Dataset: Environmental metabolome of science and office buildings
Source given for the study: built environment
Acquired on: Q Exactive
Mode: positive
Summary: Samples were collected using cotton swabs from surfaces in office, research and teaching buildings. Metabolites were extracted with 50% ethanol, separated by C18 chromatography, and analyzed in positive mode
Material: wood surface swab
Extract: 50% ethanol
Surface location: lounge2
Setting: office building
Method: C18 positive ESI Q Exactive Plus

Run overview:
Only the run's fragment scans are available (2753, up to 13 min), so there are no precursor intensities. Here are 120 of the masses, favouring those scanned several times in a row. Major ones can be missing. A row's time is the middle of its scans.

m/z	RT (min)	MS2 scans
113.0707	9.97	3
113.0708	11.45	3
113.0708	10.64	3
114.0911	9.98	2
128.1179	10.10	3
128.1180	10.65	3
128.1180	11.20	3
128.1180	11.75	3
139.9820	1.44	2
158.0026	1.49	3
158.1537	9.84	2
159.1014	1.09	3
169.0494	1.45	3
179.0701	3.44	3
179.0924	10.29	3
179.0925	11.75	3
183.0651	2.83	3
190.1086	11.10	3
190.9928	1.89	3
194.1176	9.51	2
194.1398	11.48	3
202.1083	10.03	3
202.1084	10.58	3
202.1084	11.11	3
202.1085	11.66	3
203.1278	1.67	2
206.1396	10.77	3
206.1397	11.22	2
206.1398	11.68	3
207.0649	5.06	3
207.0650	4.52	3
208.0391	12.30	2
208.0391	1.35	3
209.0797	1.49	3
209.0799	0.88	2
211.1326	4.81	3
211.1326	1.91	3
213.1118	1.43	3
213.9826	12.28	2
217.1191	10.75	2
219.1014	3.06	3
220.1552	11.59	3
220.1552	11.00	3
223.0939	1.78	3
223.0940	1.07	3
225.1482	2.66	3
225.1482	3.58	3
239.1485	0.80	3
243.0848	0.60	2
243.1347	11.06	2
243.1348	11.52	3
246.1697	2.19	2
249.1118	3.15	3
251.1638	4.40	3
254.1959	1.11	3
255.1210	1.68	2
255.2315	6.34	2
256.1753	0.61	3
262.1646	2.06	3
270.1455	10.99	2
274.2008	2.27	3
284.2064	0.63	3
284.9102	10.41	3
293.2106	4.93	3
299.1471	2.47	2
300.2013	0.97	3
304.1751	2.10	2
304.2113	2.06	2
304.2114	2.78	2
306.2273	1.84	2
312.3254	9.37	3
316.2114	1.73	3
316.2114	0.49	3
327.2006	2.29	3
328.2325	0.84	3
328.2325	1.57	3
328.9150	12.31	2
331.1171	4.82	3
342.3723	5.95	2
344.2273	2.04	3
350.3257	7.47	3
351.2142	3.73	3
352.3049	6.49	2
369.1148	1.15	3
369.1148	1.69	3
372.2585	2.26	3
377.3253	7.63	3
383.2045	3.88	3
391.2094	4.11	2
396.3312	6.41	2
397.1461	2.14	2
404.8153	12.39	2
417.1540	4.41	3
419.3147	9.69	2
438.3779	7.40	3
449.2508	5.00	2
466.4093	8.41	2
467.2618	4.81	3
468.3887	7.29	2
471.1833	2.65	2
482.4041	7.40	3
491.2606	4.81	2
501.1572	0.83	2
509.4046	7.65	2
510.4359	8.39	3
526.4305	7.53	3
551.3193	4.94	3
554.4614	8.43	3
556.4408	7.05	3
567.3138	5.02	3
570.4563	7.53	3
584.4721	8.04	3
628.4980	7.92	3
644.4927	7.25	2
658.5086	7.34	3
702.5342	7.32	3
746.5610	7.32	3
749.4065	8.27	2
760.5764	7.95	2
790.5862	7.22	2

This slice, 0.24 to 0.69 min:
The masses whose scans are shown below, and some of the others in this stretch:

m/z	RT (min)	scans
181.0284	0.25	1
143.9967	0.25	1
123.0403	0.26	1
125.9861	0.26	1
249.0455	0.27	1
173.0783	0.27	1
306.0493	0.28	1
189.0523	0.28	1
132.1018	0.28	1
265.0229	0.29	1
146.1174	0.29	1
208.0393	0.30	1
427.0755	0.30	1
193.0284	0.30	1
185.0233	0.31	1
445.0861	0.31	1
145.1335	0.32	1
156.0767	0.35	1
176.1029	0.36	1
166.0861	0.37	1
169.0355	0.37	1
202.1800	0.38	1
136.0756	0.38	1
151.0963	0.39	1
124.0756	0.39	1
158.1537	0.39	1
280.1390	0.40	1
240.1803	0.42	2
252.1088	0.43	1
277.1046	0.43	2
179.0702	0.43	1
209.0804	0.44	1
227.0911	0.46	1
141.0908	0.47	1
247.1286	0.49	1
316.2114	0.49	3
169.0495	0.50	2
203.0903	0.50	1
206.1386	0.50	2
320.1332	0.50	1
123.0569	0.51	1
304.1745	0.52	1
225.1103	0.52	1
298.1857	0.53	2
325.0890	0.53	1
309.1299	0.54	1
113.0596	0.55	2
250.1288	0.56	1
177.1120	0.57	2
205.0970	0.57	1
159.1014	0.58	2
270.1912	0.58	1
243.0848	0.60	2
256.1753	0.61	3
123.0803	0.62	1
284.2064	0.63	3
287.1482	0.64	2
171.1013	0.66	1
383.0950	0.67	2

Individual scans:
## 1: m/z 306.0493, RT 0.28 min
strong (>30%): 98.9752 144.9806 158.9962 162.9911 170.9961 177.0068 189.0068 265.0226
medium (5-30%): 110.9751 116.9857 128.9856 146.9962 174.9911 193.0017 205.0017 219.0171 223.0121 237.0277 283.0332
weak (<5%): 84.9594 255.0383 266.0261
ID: Likely metal adduct ion. (p = 0.81)

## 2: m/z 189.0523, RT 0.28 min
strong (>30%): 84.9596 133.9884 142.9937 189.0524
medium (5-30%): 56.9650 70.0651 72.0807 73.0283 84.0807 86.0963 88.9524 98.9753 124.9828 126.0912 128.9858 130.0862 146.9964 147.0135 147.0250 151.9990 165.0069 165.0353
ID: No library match. No confident formula. Fragments with one fitting formula: 84.0807 C5H10N+, 73.0283 C3H5O2+, 72.0807 C4H10N+, 70.0651 C4H8N+.

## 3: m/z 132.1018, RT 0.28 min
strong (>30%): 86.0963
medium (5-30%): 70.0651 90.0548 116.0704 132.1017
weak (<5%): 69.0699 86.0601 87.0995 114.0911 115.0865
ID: Ion formula C6H14NO2+; adduct and structure open. (p = 1.00). Class: Carboxylic acids and derivatives.
Peaks:
- m/z 132.1017 precursor
- m/z 116.0704 C5H10NO2+
- m/z 90.0548 C3H8NO2+
- m/z 86.0963 C5H12N+
- m/z 70.0651 C4H8N+
- m/z 69.0699 C5H9+

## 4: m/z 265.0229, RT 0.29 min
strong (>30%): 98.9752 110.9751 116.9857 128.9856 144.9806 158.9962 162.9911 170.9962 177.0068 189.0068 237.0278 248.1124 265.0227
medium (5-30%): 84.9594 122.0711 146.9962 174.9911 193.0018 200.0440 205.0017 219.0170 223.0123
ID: Probably not a sample metabolite as such: calcium adduct ion, CaC7H13O8+. (p = 0.97)

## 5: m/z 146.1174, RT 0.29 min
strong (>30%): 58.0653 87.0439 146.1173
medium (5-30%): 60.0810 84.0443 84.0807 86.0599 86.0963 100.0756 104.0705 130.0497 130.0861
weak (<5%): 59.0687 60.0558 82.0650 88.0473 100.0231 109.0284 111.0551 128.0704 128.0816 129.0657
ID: Ion formula C7H16NO2+; adduct and structure open. A better scan would help confirm this. (p = 0.97).
Peaks:
- m/z 146.1173 precursor
- m/z 130.0861 C6H12NO2+
- m/z 104.0705 C4H10NO2+
- m/z 100.0756 C5H10NO+
- m/z 87.0439 C4H7O2+
- m/z 86.0963 C5H12N+
- m/z 86.0599 C4H8NO+
- m/z 84.0807 C5H10N+
- m/z 84.0443 C4H6NO+
- m/z 60.0810 C3H10N+
- m/z 58.0653 C3H8N+

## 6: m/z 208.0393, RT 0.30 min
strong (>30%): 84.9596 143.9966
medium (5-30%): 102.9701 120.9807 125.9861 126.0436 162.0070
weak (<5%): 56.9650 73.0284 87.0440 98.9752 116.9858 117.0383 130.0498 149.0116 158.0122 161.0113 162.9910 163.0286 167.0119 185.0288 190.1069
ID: Probably not a sample metabolite as such: calcium adduct ion, CaC7H10N3O2+. (p = 0.80)

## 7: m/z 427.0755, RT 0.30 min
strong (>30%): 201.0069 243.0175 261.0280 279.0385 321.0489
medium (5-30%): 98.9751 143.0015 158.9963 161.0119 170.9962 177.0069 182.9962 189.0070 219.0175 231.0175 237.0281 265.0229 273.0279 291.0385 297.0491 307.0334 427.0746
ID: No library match. Tentative formulas, best first: C16H21NaO10P+, score 0.24; C11H25O13P2+, score 0.18; C12H19N4O11S+, score 0.10. Neutral losses: C6H10O5 to 265.0229.

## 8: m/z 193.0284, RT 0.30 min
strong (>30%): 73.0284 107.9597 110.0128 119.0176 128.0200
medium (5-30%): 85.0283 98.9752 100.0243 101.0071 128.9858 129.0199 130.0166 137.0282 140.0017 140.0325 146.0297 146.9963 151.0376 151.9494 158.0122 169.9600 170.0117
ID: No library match. No confident formula. Fragments with one fitting formula: 85.0283 C4H5O2+, 73.0284 C3H5O2+.

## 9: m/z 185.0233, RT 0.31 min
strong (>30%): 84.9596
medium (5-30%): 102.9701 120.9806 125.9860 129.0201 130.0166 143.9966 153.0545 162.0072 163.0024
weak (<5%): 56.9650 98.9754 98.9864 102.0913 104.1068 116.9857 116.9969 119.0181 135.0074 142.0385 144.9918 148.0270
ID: Probably not a sample metabolite as such: calcium adduct ion, CaC5H9N2O3+. (p = 0.72)

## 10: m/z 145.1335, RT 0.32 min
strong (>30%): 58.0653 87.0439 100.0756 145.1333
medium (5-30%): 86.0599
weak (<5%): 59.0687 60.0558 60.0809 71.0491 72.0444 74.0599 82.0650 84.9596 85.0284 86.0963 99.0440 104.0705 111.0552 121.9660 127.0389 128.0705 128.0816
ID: Ion formula C7H17N2O+; adduct and structure open. (p = 0.98).
Peaks:
- m/z 145.1333 precursor
- m/z 100.0756 C5H10NO+
- m/z 86.0963 C5H12N+
- m/z 86.0599 C4H8NO+
- m/z 82.0650 C5H8N+
- m/z 58.0653 C3H8N+

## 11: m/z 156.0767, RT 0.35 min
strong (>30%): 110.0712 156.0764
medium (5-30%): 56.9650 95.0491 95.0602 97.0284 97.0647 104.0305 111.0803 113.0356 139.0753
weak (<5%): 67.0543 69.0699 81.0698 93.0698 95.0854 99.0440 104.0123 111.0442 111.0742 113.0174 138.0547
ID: Likely histidine, NC(Cc1c[nH]cn1)C(=O)O (C6H9N3O2, [M+H]+). (p = 0.76). Class: Carboxylic acids and derivatives.
Structure candidates for C6H9N3O2 [M+H]+, most likely first:
- 0.76 histidine, NC(Cc1c[nH]cn1)C(=O)O
- 0.04 2-(2-amino-1H-imidazol-5-yl)propanoic acid, CC(C(=O)O)c1cnc(N)[nH]1
- 0.20 not listed
Peaks:
- m/z 156.0764 precursor
- m/z 110.0712 C5H8N3+ histidine immonium
- m/z 97.0284 C5H5O2+
- m/z 95.0602 C5H7N2+

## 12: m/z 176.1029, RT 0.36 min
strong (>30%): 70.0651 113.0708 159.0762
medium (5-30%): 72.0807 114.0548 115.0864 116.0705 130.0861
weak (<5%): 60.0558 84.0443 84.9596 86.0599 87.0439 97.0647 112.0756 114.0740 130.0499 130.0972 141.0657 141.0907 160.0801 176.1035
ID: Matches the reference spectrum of Citrulline. Formula C6H13N3O3, ion [M+H]+, structure NC(=O)NCCCC(N)C(=O)O.
Peaks:
- m/z 176.1035 precursor
- m/z 159.0762 C6H11N2O3+
- m/z 141.0657 C6H9N2O2+
- m/z 116.0705 C5H10NO2+
- m/z 115.0864 C5H11N2O+
- m/z 114.0548 C5H8NO2+
- m/z 113.0708 C5H9N2O+
- m/z 70.0651 C4H8N+

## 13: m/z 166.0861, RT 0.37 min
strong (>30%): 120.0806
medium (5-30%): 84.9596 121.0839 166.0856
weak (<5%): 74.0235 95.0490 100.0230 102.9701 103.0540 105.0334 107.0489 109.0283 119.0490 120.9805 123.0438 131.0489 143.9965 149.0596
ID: C9H11NO2, [M+H]+: Phenylalanine or an isomer (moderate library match). NC(Cc1ccccc1)C(=O)O.
Peaks:
- m/z 166.0856 precursor
- m/z 149.0596 C9H9O2+
- m/z 131.0489 C9H7O+
- m/z 120.0806 C8H10N+
- m/z 107.0489 C7H7O+
- m/z 103.0540 C8H7+

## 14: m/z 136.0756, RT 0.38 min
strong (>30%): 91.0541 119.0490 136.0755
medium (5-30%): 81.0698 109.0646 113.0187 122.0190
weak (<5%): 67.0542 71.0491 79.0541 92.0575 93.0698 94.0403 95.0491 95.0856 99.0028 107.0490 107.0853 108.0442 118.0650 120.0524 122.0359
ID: Ion formula C8H10NO+; adduct and structure open. (p = 1.00).
Peaks:
- m/z 136.0755 precursor
- m/z 119.0490 C8H7O+
- m/z 118.0650 C8H8N+
- m/z 109.0646 C7H9O+
- m/z 91.0541 C7H7+
- m/z 81.0698 C6H9+
- m/z 79.0541 C6H7+
- m/z 71.0491 C4H7O+

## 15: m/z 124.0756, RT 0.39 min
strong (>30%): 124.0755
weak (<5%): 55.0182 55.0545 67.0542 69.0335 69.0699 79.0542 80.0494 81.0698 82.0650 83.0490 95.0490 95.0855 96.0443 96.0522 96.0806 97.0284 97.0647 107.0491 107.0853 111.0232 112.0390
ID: Ion formula C7H10NO+; adduct and structure open. (p = 0.97).
Peaks:
- m/z 124.0755 precursor
- m/z 107.0491 C7H7O+
- m/z 97.0647 C6H9O+
- m/z 96.0806 C6H10N+
- m/z 96.0443 C5H6NO+
- m/z 95.0490 C6H7O+
- m/z 83.0490 C5H7O+
- m/z 82.0650 C5H8N+
- m/z 81.0698 C6H9+
- m/z 80.0494 C5H6N+
- m/z 79.0542 C6H7+
- m/z 69.0699 C5H9+
- m/z 69.0335 C4H5O+
- m/z 67.0542 C5H7+
- m/z 55.0545 C4H7+
- m/z 55.0182 C3H3O+

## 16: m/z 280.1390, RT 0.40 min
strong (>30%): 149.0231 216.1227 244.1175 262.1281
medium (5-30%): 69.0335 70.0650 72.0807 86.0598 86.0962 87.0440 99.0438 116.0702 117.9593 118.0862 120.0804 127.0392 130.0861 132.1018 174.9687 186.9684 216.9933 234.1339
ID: C11H22NO7+; most likely C11H21NO7 as [M+H]+. No structure assigned. (p = 0.93). Class: Carboxylic acids and derivatives.
Peaks:
- m/z 262.1281 C11H20NO6+
- m/z 244.1175 C11H18NO5+
- m/z 234.1339 C10H20NO5+
- m/z 216.1227 C10H18NO4+
- m/z 149.0231 C8H5O3+
- m/z 132.1018 C6H14NO2+
- m/z 130.0861 C6H12NO2+
- m/z 127.0392 C6H7O3+
- m/z 120.0804 C8H10N+
- m/z 118.0862 C5H12NO2+
- m/z 116.0702 C5H10NO2+
- m/z 99.0438 C5H7O2+
- m/z 87.0440 C4H7O2+
- m/z 86.0962 C5H12N+
- m/z 86.0598 C4H8NO+
- m/z 72.0807 C4H10N+
- m/z 70.0650 C4H8N+
- m/z 69.0335 C4H5O+

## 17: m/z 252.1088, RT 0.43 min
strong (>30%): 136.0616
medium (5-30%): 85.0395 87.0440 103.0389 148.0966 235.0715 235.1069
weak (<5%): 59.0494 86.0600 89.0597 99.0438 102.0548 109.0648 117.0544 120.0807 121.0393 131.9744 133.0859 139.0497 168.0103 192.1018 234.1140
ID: Level 3: C10H13N5O3 | [M+H]+ | Deoxyadenosine or isomer | Nc1ncnc2c1ncn2C1CC(O)C(CO)O1 The isomer cordycepin (Nc1ncnc2c1ncn2C1OC(CO)CC1O) fits about as well. Class: Nucleosides, nucleotides, and analogues / Purine nucleosides.
Peaks:
- m/z 136.0616 C5H6N5+
- m/z 117.0544 C5H9O3+
- m/z 99.0438 C5H7O2+

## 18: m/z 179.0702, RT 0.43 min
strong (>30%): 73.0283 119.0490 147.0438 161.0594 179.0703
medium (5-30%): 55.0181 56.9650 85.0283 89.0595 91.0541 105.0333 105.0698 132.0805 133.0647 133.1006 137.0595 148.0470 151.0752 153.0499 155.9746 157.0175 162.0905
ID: C10H11O3+; most likely C10H10O3 as [M+H]+. No structure assigned. (p = 0.80).
Structure candidates for C10H10O3 [M+H]+, most likely first:
- 0.15 Methyl 4-hydroxycinnamate, COC(=O)C=Cc1ccc(O)cc1
- 0.14 Coniferyl aldehyde, COc1cc(C=CC=O)ccc1O
- 0.03 3-(3-hydroxy-4-methoxyphenyl)prop-2-enal, COc1ccc(C=CC=O)cc1O
- 0.68 not listed
Peaks:
- m/z 179.0703 precursor
- m/z 161.0594 C10H9O2+
- m/z 151.0752 C9H11O2+
- m/z 147.0438 C9H7O2+
- m/z 137.0595 C8H9O2+
- m/z 133.0647 C9H9O+
- m/z 119.0490 C8H7O+
- m/z 105.0698 C8H9+
- m/z 105.0333 C7H5O+
- m/z 91.0541 C7H7+
- m/z 85.0283 C4H5O2+
- m/z 73.0283 C3H5O2+
- m/z 55.0181 C3H3O+

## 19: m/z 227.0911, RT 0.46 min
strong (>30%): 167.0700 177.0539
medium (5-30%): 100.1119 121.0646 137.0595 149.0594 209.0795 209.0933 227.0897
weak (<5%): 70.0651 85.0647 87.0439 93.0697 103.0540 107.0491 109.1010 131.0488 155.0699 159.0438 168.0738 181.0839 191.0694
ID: C11H15O5+; most likely C11H14O5 as [M+H]+. No structure assigned. (p = 0.99).
Peaks:
- m/z 227.0897 precursor
- m/z 209.0795 C11H13O4+
- m/z 177.0539 C10H9O3+
- m/z 167.0700 C9H11O3+
- m/z 159.0438 C10H7O2+
- m/z 149.0594 C9H9O2+
- m/z 137.0595 C8H9O2+
- m/z 131.0488 C9H7O+
- m/z 121.0646 C8H9O+

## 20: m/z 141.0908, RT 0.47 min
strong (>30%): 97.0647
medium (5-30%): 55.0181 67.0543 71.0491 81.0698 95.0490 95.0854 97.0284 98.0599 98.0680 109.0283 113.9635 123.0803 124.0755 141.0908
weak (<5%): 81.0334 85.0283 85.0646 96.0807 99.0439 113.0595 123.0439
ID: Ion formula C8H13O2+; adduct and structure open. (p = 0.99).
Peaks:
- m/z 141.0908 precursor
- m/z 123.0803 C8H11O+
- m/z 113.0595 C6H9O2+
- m/z 99.0439 C5H7O2+
- m/z 97.0647 C6H9O+
- m/z 97.0284 C5H5O2+
- m/z 95.0854 C7H11+
- m/z 95.0490 C6H7O+
- m/z 85.0283 C4H5O2+
- m/z 81.0698 C6H9+
- m/z 71.0491 C4H7O+
- m/z 67.0543 C5H7+
- m/z 55.0181 C3H3O+

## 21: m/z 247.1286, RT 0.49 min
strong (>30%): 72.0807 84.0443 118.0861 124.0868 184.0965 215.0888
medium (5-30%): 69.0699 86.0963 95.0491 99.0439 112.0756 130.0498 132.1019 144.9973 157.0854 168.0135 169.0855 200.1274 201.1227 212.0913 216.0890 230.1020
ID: C10H19N2O5+; most likely C10H18N2O5 as [M+H]+. No structure assigned. (p = 0.99). Class: Carboxylic acids and derivatives.
Structure candidates for C10H18N2O5 [M+H]+, most likely first:
- 0.20 gamma-glutamylvaline, CC(C)C(NC(=O)CCC(N)C(=O)O)C(=O)O
- 0.08 2-amino-5-[[(1S)-1-carboxybutyl]amino]-5-oxopentanoic acid, CCCC(NC(=O)CCC(N)C(=O)O)C(=O)O
- 0.72 not listed
Peaks:
- m/z 230.1020 C10H16NO5+
- m/z 212.0913 C10H14NO4+
- m/z 201.1227 C9H17N2O3+
- m/z 184.0965 C9H14NO3+
- m/z 169.0855 C9H13O3+
- m/z 157.0854 C8H13O3+
- m/z 132.1019 C6H14NO2+
- m/z 130.0498 C5H8NO3+
- m/z 118.0861 C5H12NO2+
- m/z 112.0756 C6H10NO+
- m/z 99.0439 C5H7O2+
- m/z 95.0491 C6H7O+
- m/z 86.0963 C5H12N+
- m/z 84.0443 C4H6NO+
- m/z 72.0807 C4H10N+
- m/z 69.0699 C5H9+

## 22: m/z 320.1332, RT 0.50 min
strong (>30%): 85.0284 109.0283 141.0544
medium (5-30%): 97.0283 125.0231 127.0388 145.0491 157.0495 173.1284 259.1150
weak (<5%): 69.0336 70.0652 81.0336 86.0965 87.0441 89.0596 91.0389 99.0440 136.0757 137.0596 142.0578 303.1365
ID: Ion formula C13H22NO8+; adduct and structure open. (p = 1.00).
Peaks:
- m/z 157.0495 C7H9O4+
- m/z 145.0491 C6H9O4+
- m/z 141.0544 C7H9O3+
- m/z 127.0388 C6H7O3+
- m/z 125.0231 C6H5O3+
- m/z 109.0283 C6H5O2+
- m/z 99.0440 C5H7O2+
- m/z 97.0283 C5H5O2+
- m/z 91.0389 C3H7O3+
- m/z 89.0596 C4H9O2+
- m/z 85.0284 C4H5O2+

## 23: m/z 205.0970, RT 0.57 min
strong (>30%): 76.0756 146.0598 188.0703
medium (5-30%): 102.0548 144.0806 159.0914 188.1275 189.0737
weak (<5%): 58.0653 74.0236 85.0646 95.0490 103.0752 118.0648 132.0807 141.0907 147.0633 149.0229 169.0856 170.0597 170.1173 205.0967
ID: C11H13N2O2+; most likely C11H12N2O2 as [M+H]+. No structure assigned. (p = 0.98).
Structure candidates for C11H12N2O2 [M+H]+, most likely first:
- 0.42 Tryptophan, NC(Cc1c[nH]c2ccccc12)C(=O)O
- 0.05 2-(1H-indol-3-ylmethylamino)acetic acid, O=C(O)CNCc1c[nH]c2ccccc12
- 0.53 not listed
Peaks:
- m/z 205.0967 precursor
- m/z 188.0703 C11H10NO2+
- m/z 159.0914 C10H11N2+
- m/z 146.0598 C9H8NO+
- m/z 144.0806 C10H10N+
- m/z 102.0548 C4H8NO2+

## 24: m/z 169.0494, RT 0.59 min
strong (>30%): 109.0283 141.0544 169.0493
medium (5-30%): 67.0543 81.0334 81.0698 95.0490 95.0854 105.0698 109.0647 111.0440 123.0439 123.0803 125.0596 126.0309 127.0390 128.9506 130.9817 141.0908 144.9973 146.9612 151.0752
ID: C8H9O4+; most likely C8H8O4 as [M+H]+. No structure assigned. (p = 0.96).
Structure candidates for C8H8O4 [M+H]+, most likely first:
- 0.18 2,6-Dimethoxyquinone, COC1=CC(=O)C=C(OC)C1=O
- 0.14 2,5-Dimethoxy-1,4-benzoquinone, COC1=CC(=O)C(OC)=CC1=O
- 0.05 4,5-dimethoxycyclohexa-3,5-diene-1,2-dione, COC1=CC(=O)C(=O)C=C1OC
- 0.04 3,5-dimethoxycyclohexa-3,5-diene-1,2-dione, COC1=CC(=O)C(=O)C(OC)=C1
- 0.59 not listed
Peaks:
- m/z 169.0493 precursor
- m/z 141.0544 C7H9O3+
- m/z 127.0390 C6H7O3+
- m/z 126.0309 C6H6O3+•
- m/z 125.0596 C7H9O2+
- m/z 123.0439 C7H7O2+
- m/z 111.0440 C6H7O2+
- m/z 109.0283 C6H5O2+
- m/z 95.0490 C6H7O+
- m/z 81.0698 C6H9+
- m/z 81.0334 C5H5O+
- m/z 67.0543 C5H7+

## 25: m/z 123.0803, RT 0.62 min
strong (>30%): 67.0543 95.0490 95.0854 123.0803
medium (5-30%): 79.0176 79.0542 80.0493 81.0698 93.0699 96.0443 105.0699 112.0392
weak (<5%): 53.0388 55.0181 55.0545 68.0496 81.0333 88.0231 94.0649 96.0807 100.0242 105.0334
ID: Ion formula C8H11O+; adduct and structure open. (p = 1.00).
Peaks:
- m/z 123.0803 precursor
- m/z 105.0699 C8H9+
- m/z 95.0854 C7H11+
- m/z 95.0490 C6H7O+
- m/z 93.0699 C7H9+
- m/z 81.0698 C6H9+
- m/z 81.0333 C5H5O+
- m/z 79.0542 C6H7+
- m/z 79.0176 C5H3O+
- m/z 67.0543 C5H7+
- m/z 55.0545 C4H7+
- m/z 55.0181 C3H3O+
- m/z 53.0388 C4H5+

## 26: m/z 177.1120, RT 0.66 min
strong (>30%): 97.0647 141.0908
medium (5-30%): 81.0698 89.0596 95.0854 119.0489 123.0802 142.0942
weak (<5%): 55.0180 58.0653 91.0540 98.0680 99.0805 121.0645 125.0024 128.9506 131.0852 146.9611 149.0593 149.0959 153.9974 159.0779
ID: Ion formula C8H17O4+; adduct and structure open. (p = 1.00).
Peaks:
- m/z 141.0908 C8H13O2+
- m/z 123.0802 C8H11O+
- m/z 97.0647 C6H9O+
- m/z 95.0854 C7H11+
- m/z 89.0596 C4H9O2+
- m/z 81.0698 C6H9+

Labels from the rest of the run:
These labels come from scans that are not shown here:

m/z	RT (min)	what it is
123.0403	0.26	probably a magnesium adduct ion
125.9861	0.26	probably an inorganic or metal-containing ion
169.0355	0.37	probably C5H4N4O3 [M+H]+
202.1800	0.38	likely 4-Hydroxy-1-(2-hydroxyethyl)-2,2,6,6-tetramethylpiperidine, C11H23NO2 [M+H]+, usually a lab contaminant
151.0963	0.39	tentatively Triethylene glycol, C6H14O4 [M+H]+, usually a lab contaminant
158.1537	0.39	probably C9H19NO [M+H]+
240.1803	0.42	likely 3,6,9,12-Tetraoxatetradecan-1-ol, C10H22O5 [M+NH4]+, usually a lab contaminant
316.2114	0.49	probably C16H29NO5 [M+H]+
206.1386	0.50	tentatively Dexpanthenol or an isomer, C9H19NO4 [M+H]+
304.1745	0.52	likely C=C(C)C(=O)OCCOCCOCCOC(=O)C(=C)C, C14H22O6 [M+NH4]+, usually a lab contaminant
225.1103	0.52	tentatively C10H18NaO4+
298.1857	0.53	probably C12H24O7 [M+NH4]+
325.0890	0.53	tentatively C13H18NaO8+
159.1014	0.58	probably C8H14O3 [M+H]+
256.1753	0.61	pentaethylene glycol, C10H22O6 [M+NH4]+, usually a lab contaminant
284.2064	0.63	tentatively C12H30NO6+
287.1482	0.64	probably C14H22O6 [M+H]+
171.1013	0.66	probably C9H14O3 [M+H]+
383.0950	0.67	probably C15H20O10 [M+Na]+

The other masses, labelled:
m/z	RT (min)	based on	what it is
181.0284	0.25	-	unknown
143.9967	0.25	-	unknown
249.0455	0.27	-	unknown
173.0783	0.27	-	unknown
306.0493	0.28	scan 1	probably a metal adduct ion
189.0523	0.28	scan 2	unknown
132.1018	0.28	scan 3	C6H14NO2+
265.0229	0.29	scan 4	probably a calcium adduct ion
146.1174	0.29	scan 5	probably C7H16NO2+
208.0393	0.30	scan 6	probably a calcium adduct ion
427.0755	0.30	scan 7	unknown
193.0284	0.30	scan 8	unknown
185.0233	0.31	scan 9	probably a calcium adduct ion
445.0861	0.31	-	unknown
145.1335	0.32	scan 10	C7H17N2O+
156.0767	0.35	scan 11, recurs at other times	likely histidine, C6H9N3O2 [M+H]+ (perhaps background, or a peak's tail)
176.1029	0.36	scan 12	putatively Citrulline, C6H13N3O3 [M+H]+
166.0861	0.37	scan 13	tentatively Phenylalanine or an isomer, C9H11NO2 [M+H]+
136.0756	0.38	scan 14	C8H10NO+
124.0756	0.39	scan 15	C7H10NO+
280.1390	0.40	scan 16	probably C11H21NO7 [M+H]+
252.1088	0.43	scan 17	tentatively Deoxyadenosine or an isomer, C10H13N5O3 [M+H]+
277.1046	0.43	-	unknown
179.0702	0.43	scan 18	probably C10H10O3 [M+H]+
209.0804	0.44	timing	probably [M+H-H2O]+ of the molecule that gives 227.0911 (C11H14O5)
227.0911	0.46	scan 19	probably C11H14O5 [M+H]+
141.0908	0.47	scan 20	C8H13O2+
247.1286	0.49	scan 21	probably C10H18N2O5 [M+H]+
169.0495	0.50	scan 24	probably C8H8O4 [M+H]+
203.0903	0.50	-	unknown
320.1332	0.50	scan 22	C13H22NO8+
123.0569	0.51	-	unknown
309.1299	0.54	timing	probably [M+Na]+ of the molecule that gives 304.1745 (likely C=C(C)C(=O)OCCOCCOCCOC(=O)C(=C)C), usually a lab contaminant
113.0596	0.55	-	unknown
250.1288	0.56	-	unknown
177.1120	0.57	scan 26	C8H17O4+
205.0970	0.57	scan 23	probably C11H12N2O2 [M+H]+
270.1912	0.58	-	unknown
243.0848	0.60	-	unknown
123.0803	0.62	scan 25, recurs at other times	C8H11O+ (perhaps background, or a peak's tail)

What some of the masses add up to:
- At 0.46 min, 2 masses probably come from one molecule, C11H14O5: 227.0911 [M+H]+ and 209.0804 [M+H-H2O]+.
- At 0.52 min, 2 masses probably come from one molecule, likely C=C(C)C(=O)OCCOCCOCCOC(=O)C(=C)C (C14H22O6), usually a lab contaminant: 304.1745 [M+NH4]+ and 309.1299 [M+Na]+.